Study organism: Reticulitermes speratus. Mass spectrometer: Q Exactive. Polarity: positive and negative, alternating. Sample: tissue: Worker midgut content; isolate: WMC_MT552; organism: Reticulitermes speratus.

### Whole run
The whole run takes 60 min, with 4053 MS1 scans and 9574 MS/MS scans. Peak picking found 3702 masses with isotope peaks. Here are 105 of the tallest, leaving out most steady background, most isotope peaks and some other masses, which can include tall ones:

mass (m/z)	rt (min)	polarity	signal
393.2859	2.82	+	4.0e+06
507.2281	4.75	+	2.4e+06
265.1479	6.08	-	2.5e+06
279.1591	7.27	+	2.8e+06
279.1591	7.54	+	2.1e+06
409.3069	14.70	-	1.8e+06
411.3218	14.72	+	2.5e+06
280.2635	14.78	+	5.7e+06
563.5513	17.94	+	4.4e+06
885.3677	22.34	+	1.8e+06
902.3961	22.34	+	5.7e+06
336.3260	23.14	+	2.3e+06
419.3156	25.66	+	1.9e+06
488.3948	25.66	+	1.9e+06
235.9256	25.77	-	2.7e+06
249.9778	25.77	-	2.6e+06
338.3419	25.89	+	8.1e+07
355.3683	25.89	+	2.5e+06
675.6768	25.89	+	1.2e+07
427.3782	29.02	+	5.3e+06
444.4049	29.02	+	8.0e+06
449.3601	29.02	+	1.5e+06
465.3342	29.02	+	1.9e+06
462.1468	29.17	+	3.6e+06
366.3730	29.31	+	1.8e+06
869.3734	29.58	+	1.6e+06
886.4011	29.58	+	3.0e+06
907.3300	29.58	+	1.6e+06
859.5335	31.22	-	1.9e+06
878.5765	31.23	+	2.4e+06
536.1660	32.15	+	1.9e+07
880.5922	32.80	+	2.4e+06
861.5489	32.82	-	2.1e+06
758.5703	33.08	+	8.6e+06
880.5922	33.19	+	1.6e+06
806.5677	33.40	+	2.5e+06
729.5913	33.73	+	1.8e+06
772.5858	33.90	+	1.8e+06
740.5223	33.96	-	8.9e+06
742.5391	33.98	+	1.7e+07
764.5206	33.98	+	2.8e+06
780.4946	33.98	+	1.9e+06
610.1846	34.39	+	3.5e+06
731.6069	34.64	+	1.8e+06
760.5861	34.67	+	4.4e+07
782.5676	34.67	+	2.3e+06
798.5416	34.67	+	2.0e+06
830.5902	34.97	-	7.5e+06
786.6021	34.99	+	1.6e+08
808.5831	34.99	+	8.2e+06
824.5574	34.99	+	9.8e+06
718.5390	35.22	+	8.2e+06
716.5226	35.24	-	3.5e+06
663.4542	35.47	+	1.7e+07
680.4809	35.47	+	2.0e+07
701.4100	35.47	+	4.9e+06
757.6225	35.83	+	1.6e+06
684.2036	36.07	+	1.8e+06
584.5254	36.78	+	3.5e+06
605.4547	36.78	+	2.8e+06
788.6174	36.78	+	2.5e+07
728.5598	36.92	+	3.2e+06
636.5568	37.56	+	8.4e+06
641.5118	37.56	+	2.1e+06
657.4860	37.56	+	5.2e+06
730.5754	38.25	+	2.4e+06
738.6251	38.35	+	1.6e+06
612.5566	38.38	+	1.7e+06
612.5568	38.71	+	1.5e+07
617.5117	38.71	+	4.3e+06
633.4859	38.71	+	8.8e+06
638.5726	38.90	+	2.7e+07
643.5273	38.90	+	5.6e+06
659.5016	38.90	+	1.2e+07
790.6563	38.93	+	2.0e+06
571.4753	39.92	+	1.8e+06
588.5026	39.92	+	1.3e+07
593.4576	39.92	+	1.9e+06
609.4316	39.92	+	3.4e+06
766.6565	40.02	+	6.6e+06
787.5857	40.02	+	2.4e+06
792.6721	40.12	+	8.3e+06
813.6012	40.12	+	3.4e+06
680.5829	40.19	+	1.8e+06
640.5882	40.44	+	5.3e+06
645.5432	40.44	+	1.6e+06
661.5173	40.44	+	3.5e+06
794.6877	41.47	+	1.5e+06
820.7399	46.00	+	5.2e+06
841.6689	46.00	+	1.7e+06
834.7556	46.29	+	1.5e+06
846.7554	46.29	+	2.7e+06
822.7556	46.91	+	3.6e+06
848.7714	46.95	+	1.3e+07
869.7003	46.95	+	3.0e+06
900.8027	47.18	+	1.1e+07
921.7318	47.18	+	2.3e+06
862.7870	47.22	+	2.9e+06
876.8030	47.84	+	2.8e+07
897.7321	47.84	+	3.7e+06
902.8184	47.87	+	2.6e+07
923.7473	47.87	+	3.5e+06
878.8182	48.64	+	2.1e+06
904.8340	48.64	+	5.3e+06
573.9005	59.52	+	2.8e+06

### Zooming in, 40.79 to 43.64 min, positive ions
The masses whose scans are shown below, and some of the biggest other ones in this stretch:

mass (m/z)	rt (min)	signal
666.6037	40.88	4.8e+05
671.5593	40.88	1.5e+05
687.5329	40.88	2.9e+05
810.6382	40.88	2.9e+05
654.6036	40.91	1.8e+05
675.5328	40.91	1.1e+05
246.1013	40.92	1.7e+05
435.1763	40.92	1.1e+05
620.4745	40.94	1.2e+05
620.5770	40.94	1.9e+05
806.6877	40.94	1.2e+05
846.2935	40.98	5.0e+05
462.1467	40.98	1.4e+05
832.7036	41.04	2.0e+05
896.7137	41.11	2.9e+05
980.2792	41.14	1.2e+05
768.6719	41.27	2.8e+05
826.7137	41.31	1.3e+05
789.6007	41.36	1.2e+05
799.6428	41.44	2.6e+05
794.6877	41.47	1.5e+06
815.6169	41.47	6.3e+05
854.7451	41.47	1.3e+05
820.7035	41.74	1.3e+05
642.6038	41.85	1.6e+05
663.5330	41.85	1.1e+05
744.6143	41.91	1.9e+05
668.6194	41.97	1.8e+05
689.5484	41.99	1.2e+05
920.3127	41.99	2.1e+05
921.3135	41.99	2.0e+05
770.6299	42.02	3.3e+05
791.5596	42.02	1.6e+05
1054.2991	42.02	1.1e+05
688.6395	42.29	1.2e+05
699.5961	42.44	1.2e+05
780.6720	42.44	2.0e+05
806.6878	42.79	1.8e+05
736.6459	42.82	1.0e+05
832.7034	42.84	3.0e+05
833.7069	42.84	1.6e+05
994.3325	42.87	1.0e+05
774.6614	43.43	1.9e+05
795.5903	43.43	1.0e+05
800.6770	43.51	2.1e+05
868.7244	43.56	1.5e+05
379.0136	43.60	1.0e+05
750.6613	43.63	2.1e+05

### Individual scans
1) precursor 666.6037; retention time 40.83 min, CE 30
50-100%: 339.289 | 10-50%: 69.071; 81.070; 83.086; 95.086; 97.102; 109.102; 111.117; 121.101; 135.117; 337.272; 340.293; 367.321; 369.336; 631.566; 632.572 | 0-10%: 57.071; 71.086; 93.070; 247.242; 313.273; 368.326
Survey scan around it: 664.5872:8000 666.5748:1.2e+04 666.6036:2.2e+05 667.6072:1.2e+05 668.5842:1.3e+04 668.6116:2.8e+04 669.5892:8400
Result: diacylglycerol; DG 18:1_20:1; C41H76O5; [M+NH4]+. Chain lengths come from the fragments; sn-positions and double-bond positions are open.
Annotated peaks:
- 57.071 C4H9+
- 69.071 C5H9+
- 71.086 C5H11+
- 81.070 C6H9+
- 83.086 C6H11+
- 93.070 C7H9+
- 95.086 C7H11+
- 97.102 C7H13+
- 109.102 C8H13+
- 111.117 C8H15+
- 121.101 C9H13+
- 135.117 C10H15+
- 247.242 C18H31+
- 367.321 C23H43O3+

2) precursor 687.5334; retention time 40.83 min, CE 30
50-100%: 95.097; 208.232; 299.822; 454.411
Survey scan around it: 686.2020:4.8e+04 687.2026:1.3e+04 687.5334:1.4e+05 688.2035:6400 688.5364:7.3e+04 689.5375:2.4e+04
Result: Appears at about the same time as scan 1, and the two masses fit one molecule, C41H76O5, as [M+NH4]+ there and [M+K]+ here. So this ion is probably C41H76KO5+.

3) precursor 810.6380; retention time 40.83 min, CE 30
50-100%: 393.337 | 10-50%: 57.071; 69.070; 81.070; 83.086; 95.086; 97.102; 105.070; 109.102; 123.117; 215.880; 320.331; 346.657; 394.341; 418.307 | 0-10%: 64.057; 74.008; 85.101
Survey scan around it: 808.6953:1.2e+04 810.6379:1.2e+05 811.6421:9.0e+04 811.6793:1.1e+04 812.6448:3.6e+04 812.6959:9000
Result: Best ion formula, uncertain: C47H89NO7P+. (p = 0.86). Likely class: Glycerophospholipids.
Annotated peaks:
- 57.071 C4H9+
- 69.070 C5H9+
- 81.070 C6H9+
- 83.086 C6H11+
- 85.101 C6H13+
- 95.086 C7H11+
- 97.102 C7H13+
- 105.070 C8H9+
- 109.102 C8H13+
- 123.117 C9H15+
- 393.337 C25H45O3+

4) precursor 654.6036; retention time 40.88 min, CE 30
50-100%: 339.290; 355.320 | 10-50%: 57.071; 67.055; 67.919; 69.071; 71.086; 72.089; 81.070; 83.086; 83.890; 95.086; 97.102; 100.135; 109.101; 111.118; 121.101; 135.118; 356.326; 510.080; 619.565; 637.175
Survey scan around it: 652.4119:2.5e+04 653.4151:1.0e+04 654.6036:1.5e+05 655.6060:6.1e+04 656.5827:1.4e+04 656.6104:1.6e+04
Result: Likely formula C40H76O5 ([M+NH4]+, ion C40H80NO5+). (p = 0.95). Likely class: Glycerolipids.
Annotated peaks:
- 57.071 C4H9+
- 67.055 C5H7+
- 69.071 C5H9+
- 71.086 C5H11+
- 81.070 C6H9+
- 83.086 C6H11+
- 95.086 C7H11+
- 97.102 C7H13+
- 109.101 C8H13+
- 111.118 C8H15+
- 121.101 C9H13+
- 135.118 C10H15+
- 339.290 C21H39O3+

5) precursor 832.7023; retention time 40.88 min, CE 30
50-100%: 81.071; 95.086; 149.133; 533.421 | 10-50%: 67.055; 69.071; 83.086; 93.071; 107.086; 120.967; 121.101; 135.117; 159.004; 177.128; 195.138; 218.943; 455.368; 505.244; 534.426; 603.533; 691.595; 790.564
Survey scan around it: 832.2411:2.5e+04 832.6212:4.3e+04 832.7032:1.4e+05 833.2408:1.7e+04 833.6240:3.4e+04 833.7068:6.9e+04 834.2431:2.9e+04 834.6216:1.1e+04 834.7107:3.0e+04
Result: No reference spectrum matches. No formula scored well.

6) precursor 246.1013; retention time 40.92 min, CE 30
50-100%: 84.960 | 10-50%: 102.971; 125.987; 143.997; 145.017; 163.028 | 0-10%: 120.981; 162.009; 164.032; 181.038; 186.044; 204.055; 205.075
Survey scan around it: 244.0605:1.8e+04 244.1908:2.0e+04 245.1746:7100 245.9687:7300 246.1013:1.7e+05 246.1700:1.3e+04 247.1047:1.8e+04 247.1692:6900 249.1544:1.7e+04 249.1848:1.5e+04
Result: Probably not a sample metabolite as such: calcium adduct ion, CaC9H20NO4+. (p = 0.85)

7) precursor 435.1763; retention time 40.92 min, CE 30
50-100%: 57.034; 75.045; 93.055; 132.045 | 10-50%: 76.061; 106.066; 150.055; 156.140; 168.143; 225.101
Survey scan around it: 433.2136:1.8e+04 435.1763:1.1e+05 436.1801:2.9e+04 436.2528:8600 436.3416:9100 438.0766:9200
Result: Best ion formula, uncertain: C21H27N2O8+. (p = 0.63).
Possible structures for C21H26N2O8 [M+H]+ (probability):
- O=C(Nc1ccc(Cc2ccc(NC(=O)OCC(O)CO)cc2)cc1)OCC(O)CO (in silico) 18%
- other 82%
Annotated peaks:
- 57.034 C3H5O+
- 75.045 C3H7O2+
- 93.055 C3H9O3+
- 106.066 C7H8N+
- 132.045 C8H6NO+
- 150.055 C8H8NO2+
- 156.140 C9H18NO+
- 225.101 C11H15NO4+•

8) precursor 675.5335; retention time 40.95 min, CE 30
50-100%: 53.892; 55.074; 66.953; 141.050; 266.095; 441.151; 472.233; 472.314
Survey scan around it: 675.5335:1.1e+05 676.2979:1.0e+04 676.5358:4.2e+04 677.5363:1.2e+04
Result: Elutes with scan 4, and the two masses fit one molecule, C40H76O5, as [M+NH4]+ there and [M+K]+ here. So this ion is probably C40H76KO5+.

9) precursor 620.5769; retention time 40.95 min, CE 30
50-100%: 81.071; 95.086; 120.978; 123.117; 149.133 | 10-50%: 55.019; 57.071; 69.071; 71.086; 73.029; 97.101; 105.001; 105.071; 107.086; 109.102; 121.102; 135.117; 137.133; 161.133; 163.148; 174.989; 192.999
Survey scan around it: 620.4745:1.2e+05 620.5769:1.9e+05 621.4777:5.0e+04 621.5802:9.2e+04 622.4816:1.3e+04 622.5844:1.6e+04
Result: Best ion formula, uncertain: C43H74NO+. A better scan would help confirm this. (p = 0.75).
Annotated peaks:
- 55.019 C3H3O+
- 57.071 C4H9+
- 69.071 C5H9+
- 71.086 C5H11+
- 81.071 C6H9+
- 95.086 C7H11+
- 97.101 C7H13+
- 105.071 C8H9+
- 107.086 C8H11+
- 109.102 C8H13+
- 121.102 C9H13+
- 123.117 C9H15+
- 135.117 C10H15+
- 137.133 C10H17+
- 149.133 C11H17+
- 161.133 C12H17+
- 163.148 C12H19+

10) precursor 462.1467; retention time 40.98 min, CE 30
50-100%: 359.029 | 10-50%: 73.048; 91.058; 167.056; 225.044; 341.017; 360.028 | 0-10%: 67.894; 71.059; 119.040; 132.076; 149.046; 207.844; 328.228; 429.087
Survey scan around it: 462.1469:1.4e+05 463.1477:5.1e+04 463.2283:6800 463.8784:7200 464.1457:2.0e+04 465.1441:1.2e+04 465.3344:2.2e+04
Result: Likely siloxane background ion. (p = 0.95)

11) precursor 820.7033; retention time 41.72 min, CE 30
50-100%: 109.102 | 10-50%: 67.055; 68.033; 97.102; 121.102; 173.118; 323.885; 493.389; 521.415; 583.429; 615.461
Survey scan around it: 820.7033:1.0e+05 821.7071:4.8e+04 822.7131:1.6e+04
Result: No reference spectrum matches. No formula scored well.

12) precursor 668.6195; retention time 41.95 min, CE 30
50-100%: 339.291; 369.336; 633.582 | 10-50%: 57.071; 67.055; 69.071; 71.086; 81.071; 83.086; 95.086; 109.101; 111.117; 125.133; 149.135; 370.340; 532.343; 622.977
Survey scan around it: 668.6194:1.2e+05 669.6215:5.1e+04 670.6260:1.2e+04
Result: diacylglycerol; DG 18:1_20:0; C41H78O5; [M+NH4]+.
Annotated peaks:
- 57.071 C4H9+
- 67.055 C5H7+
- 69.071 C5H9+
- 71.086 C5H11+
- 81.071 C6H9+
- 83.086 C6H11+
- 95.086 C7H11+
- 109.101 C8H13+
- 111.117 C8H15+
- 125.133 C9H17+
- 339.291 C21H39O3+

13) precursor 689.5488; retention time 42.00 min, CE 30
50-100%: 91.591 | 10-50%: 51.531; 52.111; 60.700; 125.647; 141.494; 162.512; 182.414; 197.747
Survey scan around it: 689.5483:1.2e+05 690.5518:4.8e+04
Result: Elutes with scan 12, and together they fit one molecule, C41H78O5, as [M+NH4]+ there and [M+K]+ here. The ion is then C41H78KO5+.

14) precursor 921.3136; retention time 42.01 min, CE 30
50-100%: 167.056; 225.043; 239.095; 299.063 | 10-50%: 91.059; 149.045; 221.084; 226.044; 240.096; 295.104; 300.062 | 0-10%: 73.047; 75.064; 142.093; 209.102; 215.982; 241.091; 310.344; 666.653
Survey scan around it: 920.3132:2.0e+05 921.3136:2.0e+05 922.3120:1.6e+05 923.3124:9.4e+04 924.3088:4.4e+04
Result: Likely siloxane background ion. (p = 0.95)

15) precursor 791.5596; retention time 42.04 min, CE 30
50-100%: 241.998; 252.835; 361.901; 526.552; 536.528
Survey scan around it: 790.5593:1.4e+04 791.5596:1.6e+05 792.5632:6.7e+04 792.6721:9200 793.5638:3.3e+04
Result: Best ion formula, uncertain: C48H80KO6+. This ion alone may not settle the call.

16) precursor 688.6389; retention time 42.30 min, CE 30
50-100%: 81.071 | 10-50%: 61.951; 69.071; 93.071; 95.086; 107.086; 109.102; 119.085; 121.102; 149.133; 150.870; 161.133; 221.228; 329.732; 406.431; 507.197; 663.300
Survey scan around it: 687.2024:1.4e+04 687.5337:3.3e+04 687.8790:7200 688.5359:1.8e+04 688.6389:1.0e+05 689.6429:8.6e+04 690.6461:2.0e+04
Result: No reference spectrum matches. No formula scored well.

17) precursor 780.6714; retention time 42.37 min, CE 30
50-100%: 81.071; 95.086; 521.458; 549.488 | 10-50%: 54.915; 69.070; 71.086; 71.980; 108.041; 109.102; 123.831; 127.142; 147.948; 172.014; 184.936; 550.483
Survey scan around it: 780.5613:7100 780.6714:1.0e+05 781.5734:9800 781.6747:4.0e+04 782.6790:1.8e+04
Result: Best ion formula, uncertain: C47H90NO7+. The call may need more than this one scan. (p = 0.81).
Annotated peaks:
- 69.070 C5H9+
- 71.086 C5H11+
- 81.071 C6H9+
- 95.086 C7H11+
- 109.102 C8H13+
- 521.458 C33H61O4+
- 549.488 C35H65O4+
- 550.483 C34H64NO4+

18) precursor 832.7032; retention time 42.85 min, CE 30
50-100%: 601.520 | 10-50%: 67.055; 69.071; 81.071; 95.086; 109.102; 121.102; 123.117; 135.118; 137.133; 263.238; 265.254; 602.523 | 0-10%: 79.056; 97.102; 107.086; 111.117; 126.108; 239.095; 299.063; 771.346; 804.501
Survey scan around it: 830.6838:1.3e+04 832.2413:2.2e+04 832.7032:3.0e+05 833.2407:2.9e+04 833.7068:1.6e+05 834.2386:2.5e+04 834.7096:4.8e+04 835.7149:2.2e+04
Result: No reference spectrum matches. No formula scored well.

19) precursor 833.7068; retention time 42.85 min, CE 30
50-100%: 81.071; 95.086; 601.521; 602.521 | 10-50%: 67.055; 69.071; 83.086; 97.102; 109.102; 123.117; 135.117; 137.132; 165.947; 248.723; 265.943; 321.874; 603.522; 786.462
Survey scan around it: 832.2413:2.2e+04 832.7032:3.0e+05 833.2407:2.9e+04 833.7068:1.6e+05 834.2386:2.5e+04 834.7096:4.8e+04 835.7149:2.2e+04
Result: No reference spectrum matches. No formula scored well.

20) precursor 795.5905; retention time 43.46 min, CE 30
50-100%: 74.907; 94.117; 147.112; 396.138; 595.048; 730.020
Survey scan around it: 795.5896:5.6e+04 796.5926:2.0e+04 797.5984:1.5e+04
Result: Best ion formula, uncertain: C48H84KO6+. This ion alone may not settle the call. Much of the strong signal is not assigned to this ion.

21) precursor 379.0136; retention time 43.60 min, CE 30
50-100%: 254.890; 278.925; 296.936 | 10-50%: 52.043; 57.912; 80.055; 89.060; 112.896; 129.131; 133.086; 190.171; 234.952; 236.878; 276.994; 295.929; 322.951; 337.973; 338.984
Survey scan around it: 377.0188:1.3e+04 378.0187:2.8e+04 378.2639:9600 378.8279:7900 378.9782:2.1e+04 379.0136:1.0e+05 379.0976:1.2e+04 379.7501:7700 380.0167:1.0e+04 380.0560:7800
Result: Likely inorganic or metal-containing ion. (p = 0.80)

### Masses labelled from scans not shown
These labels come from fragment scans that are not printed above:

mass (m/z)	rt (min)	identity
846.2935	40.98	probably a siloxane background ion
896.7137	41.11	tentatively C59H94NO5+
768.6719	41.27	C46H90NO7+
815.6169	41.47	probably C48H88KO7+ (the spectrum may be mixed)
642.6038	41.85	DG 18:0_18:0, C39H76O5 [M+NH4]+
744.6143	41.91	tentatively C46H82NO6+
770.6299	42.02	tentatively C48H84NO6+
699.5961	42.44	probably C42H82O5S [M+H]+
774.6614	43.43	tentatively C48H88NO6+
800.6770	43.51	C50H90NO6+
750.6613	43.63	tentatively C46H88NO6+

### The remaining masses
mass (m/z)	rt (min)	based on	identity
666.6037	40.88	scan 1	DG 18:1_20:1, C41H76O5 [M+NH4]+
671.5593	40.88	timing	probably [M+Na]+ of the molecule that gives 666.6037 (DG 18:1_20:1)
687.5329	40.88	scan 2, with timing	probably [M+K]+ of the molecule that gives 666.6037 (DG 18:1_20:1)
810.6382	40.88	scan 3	tentatively C47H89NO7P+
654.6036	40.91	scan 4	probably C40H76O5 [M+NH4]+
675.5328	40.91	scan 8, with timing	probably [M+K]+ of the molecule that gives 654.6036 (C40H76O5)
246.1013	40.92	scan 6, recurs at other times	probably a calcium adduct ion (perhaps background, or a peak's tail)
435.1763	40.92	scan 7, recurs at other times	tentatively C21H27N2O8+ (perhaps background, or a peak's tail)
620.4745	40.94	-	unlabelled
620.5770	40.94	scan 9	tentatively C43H74NO+
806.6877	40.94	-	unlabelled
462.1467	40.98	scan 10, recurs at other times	probably a siloxane background ion (perhaps background, or a peak's tail)
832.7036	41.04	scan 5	unlabelled
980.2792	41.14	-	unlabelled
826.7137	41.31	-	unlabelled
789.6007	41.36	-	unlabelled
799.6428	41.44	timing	probably [M+Na]+ of the molecule that gives 815.6169 (C48H88O7)
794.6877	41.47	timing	probably [M+NH4]+ of the molecule that gives 815.6169 (C48H88O7)
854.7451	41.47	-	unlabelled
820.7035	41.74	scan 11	unlabelled
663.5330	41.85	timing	probably [M+K]+ of the molecule that gives 642.6038 (DG 18:0_18:0)
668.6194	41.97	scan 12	DG 18:1_20:0, C41H78O5 [M+NH4]+
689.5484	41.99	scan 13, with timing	probably [M+K]+ of the molecule that gives 668.6194 (DG 18:1_20:0)
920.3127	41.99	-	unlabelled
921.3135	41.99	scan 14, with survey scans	probably an isotope peak of 920.3127
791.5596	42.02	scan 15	tentatively C48H80KO6+
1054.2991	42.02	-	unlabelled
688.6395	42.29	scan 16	unlabelled
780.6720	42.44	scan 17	tentatively C47H90NO7+
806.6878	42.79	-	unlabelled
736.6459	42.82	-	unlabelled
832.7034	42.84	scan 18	unlabelled
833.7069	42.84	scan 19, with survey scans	probably an isotope peak of 832.7034
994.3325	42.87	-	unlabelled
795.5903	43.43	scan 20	tentatively C48H84KO6+ (the spectrum may be mixed)
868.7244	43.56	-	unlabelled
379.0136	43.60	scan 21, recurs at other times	probably an inorganic or metal-containing ion (perhaps background, or a peak's tail)

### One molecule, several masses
- At 40.88 min, 3 masses probably come from one molecule, DG 18:1_20:1 (C41H76O5): 666.6037 [M+NH4]+, 671.5593 [M+Na]+ and 687.5329 [M+K]+.
- At 40.91 min, 2 masses probably come from one molecule, C40H76O5: 654.6036 [M+NH4]+ and 675.5328 [M+K]+.
- At 41.47 min, 3 masses probably come from one molecule, C48H88O7: 815.6169 [M+K]+, 799.6428 [M+Na]+ and 794.6877 [M+NH4]+.
- At 41.85 min, 2 masses probably come from one molecule, DG 18:0_18:0 (C39H76O5): 642.6038 [M+NH4]+ and 663.5330 [M+K]+.
- At 41.97 min, 2 masses probably come from one molecule, DG 18:1_20:0 (C41H78O5): 668.6194 [M+NH4]+ and 689.5484 [M+K]+.